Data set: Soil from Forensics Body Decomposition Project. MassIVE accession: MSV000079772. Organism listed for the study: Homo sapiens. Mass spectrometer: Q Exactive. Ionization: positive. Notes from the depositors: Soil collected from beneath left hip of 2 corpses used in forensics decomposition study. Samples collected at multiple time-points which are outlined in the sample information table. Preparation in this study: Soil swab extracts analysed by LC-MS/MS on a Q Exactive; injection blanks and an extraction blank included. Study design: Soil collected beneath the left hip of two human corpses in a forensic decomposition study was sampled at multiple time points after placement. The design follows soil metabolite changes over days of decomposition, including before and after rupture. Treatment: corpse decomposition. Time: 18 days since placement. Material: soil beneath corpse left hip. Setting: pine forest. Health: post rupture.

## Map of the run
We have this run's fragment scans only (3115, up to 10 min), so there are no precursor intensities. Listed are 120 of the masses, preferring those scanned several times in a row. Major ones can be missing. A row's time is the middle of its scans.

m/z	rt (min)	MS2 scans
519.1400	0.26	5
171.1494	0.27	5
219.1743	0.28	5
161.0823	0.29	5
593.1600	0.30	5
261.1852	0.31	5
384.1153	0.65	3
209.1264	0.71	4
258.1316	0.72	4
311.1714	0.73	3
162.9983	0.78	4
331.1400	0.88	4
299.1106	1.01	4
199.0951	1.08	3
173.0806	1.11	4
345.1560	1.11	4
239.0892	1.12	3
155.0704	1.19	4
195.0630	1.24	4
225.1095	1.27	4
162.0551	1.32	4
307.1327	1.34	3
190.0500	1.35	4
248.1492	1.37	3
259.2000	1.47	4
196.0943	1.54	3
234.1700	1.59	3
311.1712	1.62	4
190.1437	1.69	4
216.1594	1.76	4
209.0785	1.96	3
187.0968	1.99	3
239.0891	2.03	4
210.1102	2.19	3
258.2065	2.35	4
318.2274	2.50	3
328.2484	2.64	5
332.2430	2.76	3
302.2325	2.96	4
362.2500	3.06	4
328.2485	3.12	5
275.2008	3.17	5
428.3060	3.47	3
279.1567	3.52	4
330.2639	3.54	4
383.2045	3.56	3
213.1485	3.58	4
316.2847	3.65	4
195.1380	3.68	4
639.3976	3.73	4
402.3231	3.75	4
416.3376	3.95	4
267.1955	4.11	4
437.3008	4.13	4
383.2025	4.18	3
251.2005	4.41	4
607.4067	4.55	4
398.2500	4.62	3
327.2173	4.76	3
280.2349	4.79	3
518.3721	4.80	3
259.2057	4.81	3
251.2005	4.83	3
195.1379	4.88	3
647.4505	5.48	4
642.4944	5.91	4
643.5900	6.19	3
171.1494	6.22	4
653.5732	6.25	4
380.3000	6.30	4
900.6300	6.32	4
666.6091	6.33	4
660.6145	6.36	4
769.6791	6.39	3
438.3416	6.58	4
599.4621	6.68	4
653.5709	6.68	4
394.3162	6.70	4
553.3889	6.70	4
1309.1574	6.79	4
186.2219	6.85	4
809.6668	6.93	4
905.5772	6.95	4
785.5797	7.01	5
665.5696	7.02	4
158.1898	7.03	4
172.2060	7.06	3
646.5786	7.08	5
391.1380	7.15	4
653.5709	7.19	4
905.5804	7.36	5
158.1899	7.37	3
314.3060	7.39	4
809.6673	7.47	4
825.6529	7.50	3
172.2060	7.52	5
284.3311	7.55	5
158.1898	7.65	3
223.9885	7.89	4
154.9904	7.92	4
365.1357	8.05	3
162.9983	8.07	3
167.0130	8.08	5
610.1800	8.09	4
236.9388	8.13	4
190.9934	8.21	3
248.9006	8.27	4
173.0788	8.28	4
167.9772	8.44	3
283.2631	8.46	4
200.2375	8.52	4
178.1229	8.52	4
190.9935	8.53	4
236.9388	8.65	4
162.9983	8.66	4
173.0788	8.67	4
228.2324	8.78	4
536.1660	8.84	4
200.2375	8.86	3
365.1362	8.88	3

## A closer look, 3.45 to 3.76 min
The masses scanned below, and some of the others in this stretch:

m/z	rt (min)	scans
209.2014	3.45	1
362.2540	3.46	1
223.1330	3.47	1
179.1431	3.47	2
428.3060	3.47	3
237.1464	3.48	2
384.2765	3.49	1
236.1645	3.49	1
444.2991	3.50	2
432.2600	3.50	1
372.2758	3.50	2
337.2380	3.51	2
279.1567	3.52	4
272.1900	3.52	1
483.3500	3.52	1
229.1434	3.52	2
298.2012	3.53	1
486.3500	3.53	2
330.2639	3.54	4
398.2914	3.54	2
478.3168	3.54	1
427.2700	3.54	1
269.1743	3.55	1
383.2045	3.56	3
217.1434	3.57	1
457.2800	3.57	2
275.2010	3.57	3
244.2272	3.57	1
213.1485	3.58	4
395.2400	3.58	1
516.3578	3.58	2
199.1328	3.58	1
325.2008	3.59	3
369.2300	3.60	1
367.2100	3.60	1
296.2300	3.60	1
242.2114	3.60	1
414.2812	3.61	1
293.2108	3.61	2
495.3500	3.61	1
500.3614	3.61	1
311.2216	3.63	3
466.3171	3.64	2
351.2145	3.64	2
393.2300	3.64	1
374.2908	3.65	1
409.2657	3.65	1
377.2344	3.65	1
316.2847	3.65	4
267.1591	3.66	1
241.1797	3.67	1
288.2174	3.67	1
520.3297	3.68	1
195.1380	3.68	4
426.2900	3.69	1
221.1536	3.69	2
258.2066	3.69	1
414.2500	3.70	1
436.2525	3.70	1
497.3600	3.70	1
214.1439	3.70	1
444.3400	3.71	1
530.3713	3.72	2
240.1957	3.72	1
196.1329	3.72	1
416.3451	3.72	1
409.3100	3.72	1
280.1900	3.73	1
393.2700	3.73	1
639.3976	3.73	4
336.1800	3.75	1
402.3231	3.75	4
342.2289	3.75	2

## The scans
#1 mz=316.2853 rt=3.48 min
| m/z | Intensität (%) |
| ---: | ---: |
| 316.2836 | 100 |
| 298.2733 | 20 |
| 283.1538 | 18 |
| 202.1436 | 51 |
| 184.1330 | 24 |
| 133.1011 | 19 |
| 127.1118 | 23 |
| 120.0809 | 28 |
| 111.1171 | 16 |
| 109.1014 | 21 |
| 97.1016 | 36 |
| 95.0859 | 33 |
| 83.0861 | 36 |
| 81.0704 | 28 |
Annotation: Ion formula C18H38NO3+; adduct and structure open.
Peaks:
316.2836 C18H38NO3+ precursor
202.1436 C10H20NO3+ (loss of C8H18)
127.1118 C8H15O+ (loss of C10H23NO2)
111.1171 C8H15+
109.1014 C8H13+
97.1016 C7H13+
95.0859 C7H11+
83.0861 C6H11+
81.0704 C6H9+

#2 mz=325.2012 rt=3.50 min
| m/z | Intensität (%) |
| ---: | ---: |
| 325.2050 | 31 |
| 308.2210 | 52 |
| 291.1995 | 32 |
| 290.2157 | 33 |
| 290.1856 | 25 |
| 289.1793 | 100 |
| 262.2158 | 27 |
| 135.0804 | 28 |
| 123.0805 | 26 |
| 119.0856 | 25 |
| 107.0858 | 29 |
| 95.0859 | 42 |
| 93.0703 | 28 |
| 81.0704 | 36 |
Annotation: Ion formula C18H29O5+; adduct and structure open.
Peaks:
325.2050 C18H29O5+ precursor
289.1793 C18H25O3+ (loss of 2 H2O)
135.0804 C9H11O+ (loss of C9H18O4)
123.0805 C8H11O+
119.0856 C9H11+
107.0858 C8H11+
95.0859 C7H11+
93.0703 C7H9+
81.0704 C6H9+

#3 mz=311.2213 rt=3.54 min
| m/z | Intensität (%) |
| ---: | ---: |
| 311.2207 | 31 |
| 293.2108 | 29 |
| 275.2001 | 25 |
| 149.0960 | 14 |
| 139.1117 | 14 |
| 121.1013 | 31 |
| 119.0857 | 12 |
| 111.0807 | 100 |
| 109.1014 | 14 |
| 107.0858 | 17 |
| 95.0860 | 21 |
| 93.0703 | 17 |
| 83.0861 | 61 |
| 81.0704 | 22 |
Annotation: Ion formula C18H31O4+; adduct and structure open.
Peaks:
311.2207 C18H31O4+ precursor
293.2108 C18H29O3+ (loss of H2O)
275.2001 C18H27O2+ (loss of 2 H2O)
149.0960 C10H13O+ (loss of C8H18O3)
139.1117 C9H15O+ (loss of C9H16O3)
119.0857 C9H11+ (loss of C9H20O4)
111.0807 C7H11O+
109.1014 C8H13+
107.0858 C8H11+
95.0860 C7H11+
93.0703 C7H9+
83.0861 C6H11+
81.0704 C6H9+

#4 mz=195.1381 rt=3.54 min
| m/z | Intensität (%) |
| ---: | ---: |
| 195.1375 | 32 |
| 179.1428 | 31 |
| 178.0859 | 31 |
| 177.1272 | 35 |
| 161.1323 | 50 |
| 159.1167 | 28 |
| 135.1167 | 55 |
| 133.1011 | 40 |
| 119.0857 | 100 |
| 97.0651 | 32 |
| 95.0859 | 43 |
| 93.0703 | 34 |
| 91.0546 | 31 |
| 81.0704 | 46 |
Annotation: Ion formula C12H19O2+; adduct and structure open.
Peaks:
195.1375 C12H19O2+ precursor
177.1272 C12H17O+ (loss of H2O)
159.1167 C12H15+ (loss of 2 H2O)
119.0857 C9H11+ (loss of C3H8O2)
97.0651 C6H9O+ (loss of C6H10O)
95.0859 C7H11+ (loss of C5H8O2)
93.0703 C7H9+ (loss of C5H10O2)
91.0546 C7H7+ (loss of C5H12O2)
81.0704 C6H9+ (loss of C6H10O2)

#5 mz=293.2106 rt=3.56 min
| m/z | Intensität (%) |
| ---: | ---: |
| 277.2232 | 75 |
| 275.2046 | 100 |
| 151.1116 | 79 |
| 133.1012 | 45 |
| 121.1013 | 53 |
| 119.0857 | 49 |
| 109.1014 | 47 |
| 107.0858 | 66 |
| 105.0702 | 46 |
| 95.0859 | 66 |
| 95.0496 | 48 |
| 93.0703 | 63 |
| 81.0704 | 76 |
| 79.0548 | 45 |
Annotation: Fragments with one fitting formula: 119.0857 C9H11+, 109.1014 C8H13+, 107.0858 C8H11+, 105.0702 C8H9+, 95.0859 C7H11+, 95.0496 C6H7O+, 93.0703 C7H9+, 81.0704 C6H9+, 79.0548 C6H7+.

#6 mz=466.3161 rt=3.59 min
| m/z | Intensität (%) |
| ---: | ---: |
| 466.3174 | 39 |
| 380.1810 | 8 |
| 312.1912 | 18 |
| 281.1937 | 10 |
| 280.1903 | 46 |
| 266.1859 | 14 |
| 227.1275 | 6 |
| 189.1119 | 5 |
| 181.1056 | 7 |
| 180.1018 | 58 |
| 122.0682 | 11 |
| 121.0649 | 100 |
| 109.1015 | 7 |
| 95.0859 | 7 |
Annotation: Ion formula probably C26H44NO6+.
Peaks:
466.3174 C26H44NO6+ precursor
280.1903 C16H26NO3+ (loss of C10H18O3)
227.1275 C12H19O4+
189.1119 C9H17O4+
180.1018 C10H14NO2+
121.0649 C8H9O+
109.1015 C8H13+
95.0859 C7H11+

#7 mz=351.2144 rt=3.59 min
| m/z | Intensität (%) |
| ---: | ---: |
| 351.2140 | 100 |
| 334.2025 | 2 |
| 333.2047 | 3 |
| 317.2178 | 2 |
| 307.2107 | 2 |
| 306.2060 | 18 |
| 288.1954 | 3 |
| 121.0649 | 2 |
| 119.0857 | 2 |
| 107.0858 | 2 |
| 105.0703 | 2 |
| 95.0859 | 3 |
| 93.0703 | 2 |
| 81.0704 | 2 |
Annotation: Ion formula C18H32NaO5+; adduct and structure open. This ion alone may not settle the call.

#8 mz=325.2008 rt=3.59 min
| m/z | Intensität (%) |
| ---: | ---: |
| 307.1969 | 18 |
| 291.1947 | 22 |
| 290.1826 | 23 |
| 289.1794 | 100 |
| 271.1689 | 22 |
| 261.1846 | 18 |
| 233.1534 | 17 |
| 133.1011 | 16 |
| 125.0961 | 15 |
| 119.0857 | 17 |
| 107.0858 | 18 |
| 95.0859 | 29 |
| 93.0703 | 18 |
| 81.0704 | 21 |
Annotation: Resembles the [M+H-H2O]+ spectrum of FA 18:2;O3 (m/z 311.2217); the precursor differs by +O -H2. Ion formula C18H29O5+. The link is tentative.
Peaks:
289.1794 C18H25O3+ (loss of 2 H2O)
271.1689 C18H23O2+ (loss of 3 H2O)
119.0857 C9H11+
107.0858 C8H11+
95.0859 C7H11+
93.0703 C7H9+
81.0704 C6H9+

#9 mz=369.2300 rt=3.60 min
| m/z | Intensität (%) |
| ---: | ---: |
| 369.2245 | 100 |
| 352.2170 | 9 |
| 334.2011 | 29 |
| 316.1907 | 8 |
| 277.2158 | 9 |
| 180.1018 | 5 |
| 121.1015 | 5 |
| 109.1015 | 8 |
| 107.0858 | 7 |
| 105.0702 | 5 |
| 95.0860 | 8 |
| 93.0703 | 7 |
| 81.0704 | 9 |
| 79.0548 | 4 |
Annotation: Fragments with one fitting formula: 109.1015 C8H13+, 107.0858 C8H11+, 105.0702 C8H9+, 95.0860 C7H11+, 93.0703 C7H9+, 81.0704 C6H9+, 79.0548 C6H7+.

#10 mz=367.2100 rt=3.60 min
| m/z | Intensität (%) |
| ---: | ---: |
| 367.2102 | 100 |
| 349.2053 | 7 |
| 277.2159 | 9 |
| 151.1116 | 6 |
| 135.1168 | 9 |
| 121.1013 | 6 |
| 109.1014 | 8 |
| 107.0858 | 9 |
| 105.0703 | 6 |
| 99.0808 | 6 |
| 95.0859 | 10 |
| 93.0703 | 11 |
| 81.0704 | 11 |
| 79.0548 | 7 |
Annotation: Ion formula probably C20H31O6+. A better scan would help confirm this.
Peaks:
367.2102 C20H31O6+ precursor
277.2159 C18H29O2+ (loss of C2H2O4)
151.1116 C10H15O+
109.1014 C8H13+
107.0858 C8H11+
105.0703 C8H9+
99.0808 C6H11O+
95.0859 C7H11+
93.0703 C7H9+
81.0704 C6H9+
79.0548 C6H7+

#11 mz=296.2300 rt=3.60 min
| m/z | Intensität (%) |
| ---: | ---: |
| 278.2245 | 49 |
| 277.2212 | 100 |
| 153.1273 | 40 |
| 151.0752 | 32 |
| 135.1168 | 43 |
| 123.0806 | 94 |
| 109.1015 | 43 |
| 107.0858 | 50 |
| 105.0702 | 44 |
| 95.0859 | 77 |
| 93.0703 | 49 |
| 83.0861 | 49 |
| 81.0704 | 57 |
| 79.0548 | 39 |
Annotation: Ion formula probably C18H31O3+. What was isolated is the M+1 isotope of that ion.

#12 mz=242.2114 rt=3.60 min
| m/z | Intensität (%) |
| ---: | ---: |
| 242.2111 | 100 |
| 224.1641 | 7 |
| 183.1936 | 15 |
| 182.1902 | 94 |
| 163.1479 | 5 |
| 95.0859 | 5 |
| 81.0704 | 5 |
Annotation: Likely formula C14H27NO2 ([M+H]+, ion C14H28NO2+).
Peaks:
242.2111 C14H28NO2+ precursor
182.1902 C12H24N+ (loss of C2H4O2)
163.1479 C12H19+
95.0859 C7H11+ (loss of C7H17NO2)
81.0704 C6H9+ (loss of C8H19NO2)

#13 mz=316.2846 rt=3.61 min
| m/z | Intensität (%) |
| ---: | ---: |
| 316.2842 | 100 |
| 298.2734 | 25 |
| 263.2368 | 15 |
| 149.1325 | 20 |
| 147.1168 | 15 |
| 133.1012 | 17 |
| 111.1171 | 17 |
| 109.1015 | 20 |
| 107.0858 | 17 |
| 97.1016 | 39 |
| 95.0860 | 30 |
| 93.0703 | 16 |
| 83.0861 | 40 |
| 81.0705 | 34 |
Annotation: Ion formula C18H38NO3+; adduct and structure open.
Peaks:
316.2842 C18H38NO3+ precursor
298.2734 C18H36NO2+ (loss of H2O)
263.2368 C18H31O+ (loss of 2 H2O + NH3)
149.1325 C11H17+
147.1168 C11H15+
111.1171 C8H15+
109.1015 C8H13+
107.0858 C8H11+
97.1016 C7H13+
95.0860 C7H11+
93.0703 C7H9+
83.0861 C6H11+
81.0705 C6H9+

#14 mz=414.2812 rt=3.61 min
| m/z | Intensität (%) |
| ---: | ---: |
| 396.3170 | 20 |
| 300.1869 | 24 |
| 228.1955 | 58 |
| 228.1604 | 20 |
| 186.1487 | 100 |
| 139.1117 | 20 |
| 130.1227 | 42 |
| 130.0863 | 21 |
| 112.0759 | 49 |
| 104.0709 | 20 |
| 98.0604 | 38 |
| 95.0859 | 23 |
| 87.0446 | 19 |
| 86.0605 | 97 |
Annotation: Fragments with one fitting formula: 130.1227 C7H16NO+, 130.0863 C6H12NO2+, 112.0759 C6H10NO+, 104.0709 C4H10NO2+, 98.0604 C5H8NO+, 95.0859 C7H11+, 87.0446 C4H7O2+, 86.0605 C4H8NO+.

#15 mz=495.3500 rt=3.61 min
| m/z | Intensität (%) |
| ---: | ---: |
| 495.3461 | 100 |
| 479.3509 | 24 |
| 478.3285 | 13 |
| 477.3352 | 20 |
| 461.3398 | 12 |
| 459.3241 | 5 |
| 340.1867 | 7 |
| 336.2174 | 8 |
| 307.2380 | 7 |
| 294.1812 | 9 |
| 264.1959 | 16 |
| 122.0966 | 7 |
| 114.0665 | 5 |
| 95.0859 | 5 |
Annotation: Fragments with one fitting formula: 122.0966 C8H12N+, 114.0665 C4H8N3O+, 95.0859 C7H11+.

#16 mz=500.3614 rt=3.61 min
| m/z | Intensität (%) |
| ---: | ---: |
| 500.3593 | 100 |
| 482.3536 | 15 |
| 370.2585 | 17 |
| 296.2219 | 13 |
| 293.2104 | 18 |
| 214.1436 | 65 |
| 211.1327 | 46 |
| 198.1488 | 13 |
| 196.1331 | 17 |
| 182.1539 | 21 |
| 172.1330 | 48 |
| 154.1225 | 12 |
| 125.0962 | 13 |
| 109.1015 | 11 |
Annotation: Fragments with one fitting formula: 109.1015 C8H13+.

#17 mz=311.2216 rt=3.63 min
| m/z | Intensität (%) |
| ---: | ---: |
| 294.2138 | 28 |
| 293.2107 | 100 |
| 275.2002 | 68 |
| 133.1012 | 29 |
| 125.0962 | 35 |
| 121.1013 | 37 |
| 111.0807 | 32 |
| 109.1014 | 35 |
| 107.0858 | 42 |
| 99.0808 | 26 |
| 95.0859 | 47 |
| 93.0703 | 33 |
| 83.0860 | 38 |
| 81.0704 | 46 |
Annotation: Ion formula C18H31O4+; adduct and structure open.
Peaks:
293.2107 C18H29O3+ (loss of H2O)
275.2002 C18H27O2+ (loss of 2 H2O)
111.0807 C7H11O+
109.1014 C8H13+
107.0858 C8H11+
99.0808 C6H11O+
95.0859 C7H11+
93.0703 C7H9+
83.0860 C6H11+
81.0704 C6H9+

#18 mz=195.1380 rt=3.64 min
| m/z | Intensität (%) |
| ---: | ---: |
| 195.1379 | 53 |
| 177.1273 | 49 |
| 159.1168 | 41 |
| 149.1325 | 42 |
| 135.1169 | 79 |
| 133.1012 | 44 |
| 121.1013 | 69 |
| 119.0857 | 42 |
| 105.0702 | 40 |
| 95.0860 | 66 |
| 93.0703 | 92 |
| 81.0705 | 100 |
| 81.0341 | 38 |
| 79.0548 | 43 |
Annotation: Ion formula C12H19O2+; adduct and structure open.
Peaks:
195.1379 C12H19O2+ precursor
177.1273 C12H17O+ (loss of H2O)
159.1168 C12H15+ (loss of 2 H2O)
149.1325 C11H17+ (loss of CH2O2)
119.0857 C9H11+ (loss of C3H8O2)
105.0702 C8H9+ (loss of C4H10O2)
95.0860 C7H11+ (loss of C5H8O2)
93.0703 C7H9+ (loss of C5H10O2)
81.0705 C6H9+ (loss of C6H10O2)
81.0341 C5H5O+ (loss of C7H14O)
79.0548 C6H7+ (loss of C6H12O2)

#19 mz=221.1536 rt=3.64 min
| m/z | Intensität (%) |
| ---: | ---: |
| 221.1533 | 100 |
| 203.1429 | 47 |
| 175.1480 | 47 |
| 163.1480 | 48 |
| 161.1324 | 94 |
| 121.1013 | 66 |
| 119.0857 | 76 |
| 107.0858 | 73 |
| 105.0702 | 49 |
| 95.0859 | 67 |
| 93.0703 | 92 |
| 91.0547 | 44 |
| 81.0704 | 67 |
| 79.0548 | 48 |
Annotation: Ion formula C14H21O2+; adduct and structure open.
Peaks:
221.1533 C14H21O2+ precursor
203.1429 C14H19O+ (loss of H2O)
175.1480 C13H19+ (loss of CH2O2)
163.1480 C12H19+ (loss of C2H2O2)
161.1324 C12H17+ (loss of C2H4O2)
119.0857 C9H11+ (loss of C5H10O2)
107.0858 C8H11+ (loss of C6H10O2)
105.0702 C8H9+ (loss of C6H12O2)
95.0859 C7H11+ (loss of C7H10O2)
93.0703 C7H9+ (loss of C7H12O2)
91.0547 C7H7+ (loss of C7H14O2)
81.0704 C6H9+ (loss of C8H12O2)
79.0548 C6H7+ (loss of C8H14O2)

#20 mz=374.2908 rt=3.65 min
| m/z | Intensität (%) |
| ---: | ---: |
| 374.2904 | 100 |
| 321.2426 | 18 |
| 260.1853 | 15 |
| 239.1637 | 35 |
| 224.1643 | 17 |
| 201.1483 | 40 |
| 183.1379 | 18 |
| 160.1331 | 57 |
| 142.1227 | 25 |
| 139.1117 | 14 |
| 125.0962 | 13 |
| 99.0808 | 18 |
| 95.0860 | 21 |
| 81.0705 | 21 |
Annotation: Formula only (level 4): C20H39NO5, [M+H]+.
Peaks:
374.2904 C20H40NO5+ precursor
321.2426 C20H33O3+ (loss of 2 H2O + NH3)
260.1853 C13H26NO4+ (loss of C7H14O)
201.1483 C11H21O3+ (loss of C9H19NO2)
183.1379 C11H19O2+ (loss of C9H21NO3)
160.1331 C8H18NO2+
142.1227 C8H16NO+
139.1117 C9H15O+
99.0808 C6H11O+
95.0860 C7H11+
81.0705 C6H9+

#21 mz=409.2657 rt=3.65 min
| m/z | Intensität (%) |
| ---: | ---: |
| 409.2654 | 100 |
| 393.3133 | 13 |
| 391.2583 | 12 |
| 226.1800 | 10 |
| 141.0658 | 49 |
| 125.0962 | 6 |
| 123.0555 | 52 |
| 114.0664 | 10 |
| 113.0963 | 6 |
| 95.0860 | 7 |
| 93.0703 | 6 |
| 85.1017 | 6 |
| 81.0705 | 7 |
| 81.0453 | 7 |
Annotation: Fragments with one fitting formula: 141.0658 C6H9N2O2+, 123.0555 C6H7N2O+, 114.0664 C4H8N3O+, 113.0963 C7H13O+, 95.0860 C7H11+, 93.0703 C7H9+, 85.1017 C6H13+, 81.0705 C6H9+, 81.0453 C4H5N2+.

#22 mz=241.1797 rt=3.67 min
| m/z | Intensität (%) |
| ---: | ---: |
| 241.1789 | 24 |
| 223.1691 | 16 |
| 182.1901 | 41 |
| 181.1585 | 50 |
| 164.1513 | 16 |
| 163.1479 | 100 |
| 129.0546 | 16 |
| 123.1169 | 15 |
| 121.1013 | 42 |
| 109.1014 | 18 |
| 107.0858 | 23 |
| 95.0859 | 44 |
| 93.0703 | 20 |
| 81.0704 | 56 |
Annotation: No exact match. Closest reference: Brassylic acid, O=C(O)CCCCCCCCCCCC(=O)O ([M+H-H2O]+ 227.1642), shifted by +14.0157 (+CH2). That gives C14H25O3+. The link is tentative.
Peaks:
241.1789 C14H25O3+ precursor
223.1691 C14H23O2+ (loss of H2O)
181.1585 C12H21O+ (loss of C2H4O2)
163.1479 C12H19+ (loss of C2H6O3)
123.1169 C9H15+ (loss of C5H10O3)
109.1014 C8H13+ (loss of C6H12O3)
107.0858 C8H11+ (loss of C6H14O3)
95.0859 C7H11+ (loss of C7H14O3)
93.0703 C7H9+ (loss of C7H16O3)
81.0704 C6H9+ (loss of C8H16O3)

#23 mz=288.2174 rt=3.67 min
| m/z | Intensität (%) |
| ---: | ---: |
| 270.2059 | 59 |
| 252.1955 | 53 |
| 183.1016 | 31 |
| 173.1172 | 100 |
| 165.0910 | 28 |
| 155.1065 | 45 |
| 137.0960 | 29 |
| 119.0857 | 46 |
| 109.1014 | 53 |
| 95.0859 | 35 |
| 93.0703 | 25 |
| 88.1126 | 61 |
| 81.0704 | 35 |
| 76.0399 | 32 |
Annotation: Ion formula C15H30NO4+; adduct and structure open.
Peaks:
270.2059 C15H28NO3+ (loss of H2O)
252.1955 C15H26NO2+ (loss of 2 H2O)
173.1172 C9H17O3+ (loss of C6H13NO)
155.1065 C9H15O2+ (loss of C6H15NO2)
137.0960 C9H13O+
119.0857 C9H11+
109.1014 C8H13+ (loss of C7H17NO4)
95.0859 C7H11+ (loss of C8H19NO4)
93.0703 C7H9+
88.1126 C5H14N+
81.0704 C6H9+
76.0399 C2H6NO2+

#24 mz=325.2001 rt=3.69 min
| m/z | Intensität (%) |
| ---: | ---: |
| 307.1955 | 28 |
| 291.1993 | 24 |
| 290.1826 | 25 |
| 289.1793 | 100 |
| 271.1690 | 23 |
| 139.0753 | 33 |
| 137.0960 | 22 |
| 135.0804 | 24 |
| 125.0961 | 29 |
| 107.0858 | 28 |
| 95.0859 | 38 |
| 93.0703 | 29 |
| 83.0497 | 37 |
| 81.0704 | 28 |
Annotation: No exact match. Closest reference: FA 18:2;O3 ([M+H-H2O]+ 311.2217), shifted by +13.9793 (+O -H2). That gives C18H29O5+. The formula is firmer than the structure.
Peaks:
289.1793 C18H25O3+ (loss of 2 H2O)
271.1690 C18H23O2+ (loss of 3 H2O)
139.0753 C8H11O2+ (loss of C10H18O3)
137.0960 C9H13O+ (loss of C9H16O4)
135.0804 C9H11O+ (loss of C9H18O4)
107.0858 C8H11+
95.0859 C7H11+
93.0703 C7H9+
83.0497 C5H7O+
81.0704 C6H9+

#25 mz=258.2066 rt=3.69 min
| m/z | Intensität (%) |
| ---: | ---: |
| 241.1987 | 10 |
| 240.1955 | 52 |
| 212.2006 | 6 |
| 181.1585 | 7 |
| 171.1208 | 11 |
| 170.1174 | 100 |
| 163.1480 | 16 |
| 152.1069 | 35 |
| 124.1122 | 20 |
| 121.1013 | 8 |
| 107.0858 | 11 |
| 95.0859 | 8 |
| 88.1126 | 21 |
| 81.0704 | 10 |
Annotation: Likely formula C14H27NO3 ([M+H]+, ion C14H28NO3+). Class: Fatty Acyls.
Ranked candidates for C14H27NO3 [M+H]+:
9-oxo-9-(pentylamino)nonanoic acid, CCCCCNC(=O)CCCCCCCC(=O)O (0.26)
CCC(C)CNC(=O)CCCCCCCC(=O)O (in silico) (0.07)
not listed (0.67)
Peaks:
240.1955 C14H26NO2+ (loss of H2O)
212.2006 C13H26NO+ (loss of CH2O2)
181.1585 C12H21O+ (loss of C2H7NO2)
170.1174 C9H16NO2+ (loss of C5H12O)
163.1480 C12H19+
124.1122 C8H14N+ (loss of C6H14O3)
107.0858 C8H11+
95.0859 C7H11+ (loss of C7H17NO3)
88.1126 C5H14N+ (loss of C9H14O3)
81.0704 C6H9+ (loss of C8H19NO3)

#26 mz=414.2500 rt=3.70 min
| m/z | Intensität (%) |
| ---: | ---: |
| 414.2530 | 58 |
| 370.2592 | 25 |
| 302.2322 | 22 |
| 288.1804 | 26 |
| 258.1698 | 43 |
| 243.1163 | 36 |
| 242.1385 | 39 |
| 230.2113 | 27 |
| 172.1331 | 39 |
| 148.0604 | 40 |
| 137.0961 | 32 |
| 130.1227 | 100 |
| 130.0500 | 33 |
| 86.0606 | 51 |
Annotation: Ranked ion formulas (unconfirmed): C21H36NO7+ 0.69. Assuming C21H36NO7+: assigned product ions: 370.2592 C20H36NO5+, 302.2322 C16H32NO4+, 288.1804 C14H26NO5+, 258.1698 C13H24NO4+, 242.1385 C12H20NO4+, 230.2113 C13H28NO2+, 172.1331 C9H18NO2+, 148.0604 C5H10NO4+, 137.0961 C9H13O+, 130.1227 C7H16NO+, 130.0500 C5H8NO3+, 86.0606 C4H8NO+.

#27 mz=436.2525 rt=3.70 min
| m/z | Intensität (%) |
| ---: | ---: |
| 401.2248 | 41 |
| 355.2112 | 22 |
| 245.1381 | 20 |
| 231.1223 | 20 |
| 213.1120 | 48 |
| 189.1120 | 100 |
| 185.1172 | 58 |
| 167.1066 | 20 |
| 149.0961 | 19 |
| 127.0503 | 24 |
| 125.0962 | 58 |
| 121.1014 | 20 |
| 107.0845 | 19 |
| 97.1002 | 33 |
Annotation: Likely formula C20H34O9 ([M+NH4]+, ion C20H38NO9+).
Peaks:
355.2112 C19H31O6+
245.1381 C12H21O5+ (loss of C8H17NO4)
231.1223 C11H19O5+
213.1120 C11H17O4+
189.1120 C9H17O4+
185.1172 C10H17O3+
167.1066 C10H15O2+
149.0961 C10H13O+

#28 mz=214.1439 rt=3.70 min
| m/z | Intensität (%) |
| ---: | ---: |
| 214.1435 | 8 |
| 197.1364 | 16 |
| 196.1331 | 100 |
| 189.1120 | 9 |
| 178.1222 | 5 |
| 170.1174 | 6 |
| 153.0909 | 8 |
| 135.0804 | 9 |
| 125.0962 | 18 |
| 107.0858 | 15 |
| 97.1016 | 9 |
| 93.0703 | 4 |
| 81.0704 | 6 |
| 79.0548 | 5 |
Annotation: Ion formula C11H20NO3+; adduct and structure open.
Peaks:
214.1435 C11H20NO3+ precursor
196.1331 C11H18NO2+ (loss of H2O)
178.1222 C11H16NO+ (loss of 2 H2O)
170.1174 C9H16NO2+ (loss of C2H4O)
153.0909 C9H13O2+ (loss of C2H7NO)
135.0804 C9H11O+
107.0858 C8H11+ (loss of C3H9NO3)
97.1016 C7H13+ (loss of C4H7NO3)
93.0703 C7H9+ (loss of C4H11NO3)
81.0704 C6H9+ (loss of C5H11NO3)
79.0548 C6H7+ (loss of C5H13NO3)

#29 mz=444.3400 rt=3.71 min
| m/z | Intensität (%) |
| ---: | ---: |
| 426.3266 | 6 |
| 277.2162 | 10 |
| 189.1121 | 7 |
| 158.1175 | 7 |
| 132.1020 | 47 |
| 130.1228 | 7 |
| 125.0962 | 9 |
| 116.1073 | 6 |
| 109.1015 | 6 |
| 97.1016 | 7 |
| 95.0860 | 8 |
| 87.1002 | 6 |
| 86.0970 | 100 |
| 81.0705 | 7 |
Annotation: Fragments with one fitting formula: 132.1020 C6H14NO2+, 130.1228 C7H16NO+, 116.1073 C6H14NO+, 109.1015 C8H13+, 97.1016 C7H13+, 95.0860 C7H11+, 86.0970 C5H12N+, 81.0705 C6H9+.

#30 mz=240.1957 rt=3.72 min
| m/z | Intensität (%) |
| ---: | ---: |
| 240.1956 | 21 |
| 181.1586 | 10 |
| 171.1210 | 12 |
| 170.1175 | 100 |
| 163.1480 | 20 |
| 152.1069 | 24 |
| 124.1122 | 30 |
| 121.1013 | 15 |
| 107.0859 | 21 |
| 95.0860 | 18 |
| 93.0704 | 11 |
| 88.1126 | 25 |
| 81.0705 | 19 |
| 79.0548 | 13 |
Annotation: Appears at about the same time as scan 25, and the two masses fit one molecule, C14H27NO3, as [M+H]+ there and [M+H-H2O]+ here. That would make the ion C14H26NO2+.
Peaks:
240.1956 C14H26NO2+ precursor
181.1586 C12H21O+ (loss of C2H5NO)
170.1175 C9H16NO2+ (loss of C5H10)
163.1480 C12H19+ (loss of C2H7NO2)
152.1069 C9H14NO+ (loss of C5H12O)
124.1122 C8H14N+ (loss of C6H12O2)
107.0859 C8H11+ (loss of C6H15NO2)
95.0860 C7H11+ (loss of C7H15NO2)
93.0704 C7H9+ (loss of C7H17NO2)
88.1126 C5H14N+ (loss of C9H12O2)
81.0705 C6H9+ (loss of C8H17NO2)
79.0548 C6H7+ (loss of C8H19NO2)

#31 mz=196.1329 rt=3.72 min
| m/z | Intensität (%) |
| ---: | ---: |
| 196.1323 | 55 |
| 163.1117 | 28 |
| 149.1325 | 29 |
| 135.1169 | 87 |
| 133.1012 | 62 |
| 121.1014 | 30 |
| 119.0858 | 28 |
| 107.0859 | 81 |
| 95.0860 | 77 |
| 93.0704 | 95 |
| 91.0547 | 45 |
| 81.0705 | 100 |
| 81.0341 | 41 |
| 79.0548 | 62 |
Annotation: Ion formula C11H18NO2+; adduct and structure open.
Peaks:
196.1323 C11H18NO2+ precursor
119.0858 C9H11+ (loss of C2H7NO2)
107.0859 C8H11+ (loss of C3H7NO2)
95.0860 C7H11+ (loss of C4H7NO2)
93.0704 C7H9+ (loss of C4H9NO2)
91.0547 C7H7+ (loss of C4H11NO2)
81.0705 C6H9+ (loss of C5H9NO2)
81.0341 C5H5O+ (loss of C6H13NO)
79.0548 C6H7+ (loss of C5H11NO2)

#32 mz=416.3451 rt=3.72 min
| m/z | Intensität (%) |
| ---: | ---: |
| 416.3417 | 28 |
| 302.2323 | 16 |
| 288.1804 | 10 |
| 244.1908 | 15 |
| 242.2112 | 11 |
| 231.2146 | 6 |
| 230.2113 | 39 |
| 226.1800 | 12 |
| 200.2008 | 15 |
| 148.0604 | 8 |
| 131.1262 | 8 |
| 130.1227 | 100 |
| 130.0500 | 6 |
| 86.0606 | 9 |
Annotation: Fragments with one fitting formula: 130.1227 C7H16NO+, 130.0500 C5H8NO3+, 86.0606 C4H8NO+.

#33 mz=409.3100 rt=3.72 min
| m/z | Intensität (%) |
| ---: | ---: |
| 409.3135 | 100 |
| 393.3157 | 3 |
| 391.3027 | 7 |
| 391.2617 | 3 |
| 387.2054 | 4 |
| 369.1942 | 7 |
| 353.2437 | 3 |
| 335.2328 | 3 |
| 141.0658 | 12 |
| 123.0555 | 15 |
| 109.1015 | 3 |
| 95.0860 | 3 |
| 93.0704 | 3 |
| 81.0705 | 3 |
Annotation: Fragments with one fitting formula: 141.0658 C6H9N2O2+, 123.0555 C6H7N2O+, 109.1015 C8H13+, 95.0860 C7H11+, 93.0704 C7H9+, 81.0705 C6H9+.

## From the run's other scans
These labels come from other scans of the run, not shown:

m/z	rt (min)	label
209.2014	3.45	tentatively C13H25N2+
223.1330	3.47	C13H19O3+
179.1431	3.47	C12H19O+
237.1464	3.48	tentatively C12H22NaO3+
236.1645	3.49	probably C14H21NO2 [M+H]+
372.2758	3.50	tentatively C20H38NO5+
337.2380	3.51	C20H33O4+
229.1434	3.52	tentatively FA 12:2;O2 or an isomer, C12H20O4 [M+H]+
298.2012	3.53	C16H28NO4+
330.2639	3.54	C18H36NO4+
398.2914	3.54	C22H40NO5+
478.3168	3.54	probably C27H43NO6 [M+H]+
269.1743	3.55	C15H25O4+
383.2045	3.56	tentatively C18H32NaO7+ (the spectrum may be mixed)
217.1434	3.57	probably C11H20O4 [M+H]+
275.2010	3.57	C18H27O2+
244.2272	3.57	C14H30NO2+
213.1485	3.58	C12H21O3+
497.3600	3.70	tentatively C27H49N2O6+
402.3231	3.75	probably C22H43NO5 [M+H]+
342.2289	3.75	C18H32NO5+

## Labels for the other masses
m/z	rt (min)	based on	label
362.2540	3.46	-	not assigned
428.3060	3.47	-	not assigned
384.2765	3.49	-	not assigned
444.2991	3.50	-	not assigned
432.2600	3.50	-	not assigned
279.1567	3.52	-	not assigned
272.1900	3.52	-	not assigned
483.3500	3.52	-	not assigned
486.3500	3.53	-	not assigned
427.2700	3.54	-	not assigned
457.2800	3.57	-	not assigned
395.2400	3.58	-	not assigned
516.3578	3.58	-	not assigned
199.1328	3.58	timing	probably [M+H-H2O]+ of the molecule that gives 217.1434 (C11H20O4)
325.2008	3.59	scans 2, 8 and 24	C18H29O5+
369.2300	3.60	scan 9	not assigned
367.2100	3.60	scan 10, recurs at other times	tentatively C20H31O6+ (perhaps background, or a peak's tail)
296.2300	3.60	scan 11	perhaps an isotope peak of C18H31O3+
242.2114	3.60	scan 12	probably C14H27NO2 [M+H]+
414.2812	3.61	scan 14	not assigned
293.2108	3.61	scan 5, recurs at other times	not assigned (perhaps background, or a peak's tail)
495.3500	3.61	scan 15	not assigned
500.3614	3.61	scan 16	not assigned
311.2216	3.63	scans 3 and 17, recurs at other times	C18H31O4+ (perhaps background, or a peak's tail)
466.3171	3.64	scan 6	tentatively C26H44NO6+
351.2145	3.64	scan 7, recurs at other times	probably C18H32NaO5+ (perhaps background, or a peak's tail)
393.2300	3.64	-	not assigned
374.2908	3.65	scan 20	probably C20H39NO5 [M+H]+
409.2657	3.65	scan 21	not assigned
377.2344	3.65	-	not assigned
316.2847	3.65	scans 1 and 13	C18H38NO3+
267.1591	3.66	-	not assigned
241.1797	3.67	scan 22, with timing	probably [M+H-NH3]+ of the molecule that gives 258.2066 (C14H27NO3)
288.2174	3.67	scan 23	C15H30NO4+
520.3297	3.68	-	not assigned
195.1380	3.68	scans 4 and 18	C12H19O2+
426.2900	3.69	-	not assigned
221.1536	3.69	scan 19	C14H21O2+
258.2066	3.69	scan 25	probably C14H27NO3 [M+H]+
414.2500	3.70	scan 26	not assigned
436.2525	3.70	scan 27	probably C20H34O9 [M+NH4]+
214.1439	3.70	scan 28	C11H20NO3+
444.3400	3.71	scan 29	not assigned
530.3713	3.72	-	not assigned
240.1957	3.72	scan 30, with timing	probably [M+H-H2O]+ of the molecule that gives 258.2066 (C14H27NO3)
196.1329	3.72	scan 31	C11H18NO2+
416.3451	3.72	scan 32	not assigned
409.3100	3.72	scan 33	not assigned
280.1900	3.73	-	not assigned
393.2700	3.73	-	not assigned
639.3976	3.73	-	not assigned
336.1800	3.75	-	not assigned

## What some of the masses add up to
- At 3.57 min, 2 masses probably come from one molecule, C11H20O4: 217.1434 [M+H]+ and 199.1328 [M+H-H2O]+.
- At 3.69 min, 3 masses probably come from one molecule, C14H27NO3: 258.2066 [M+H]+, 240.1957 [M+H-H2O]+ and 241.1797 [M+H-NH3]+.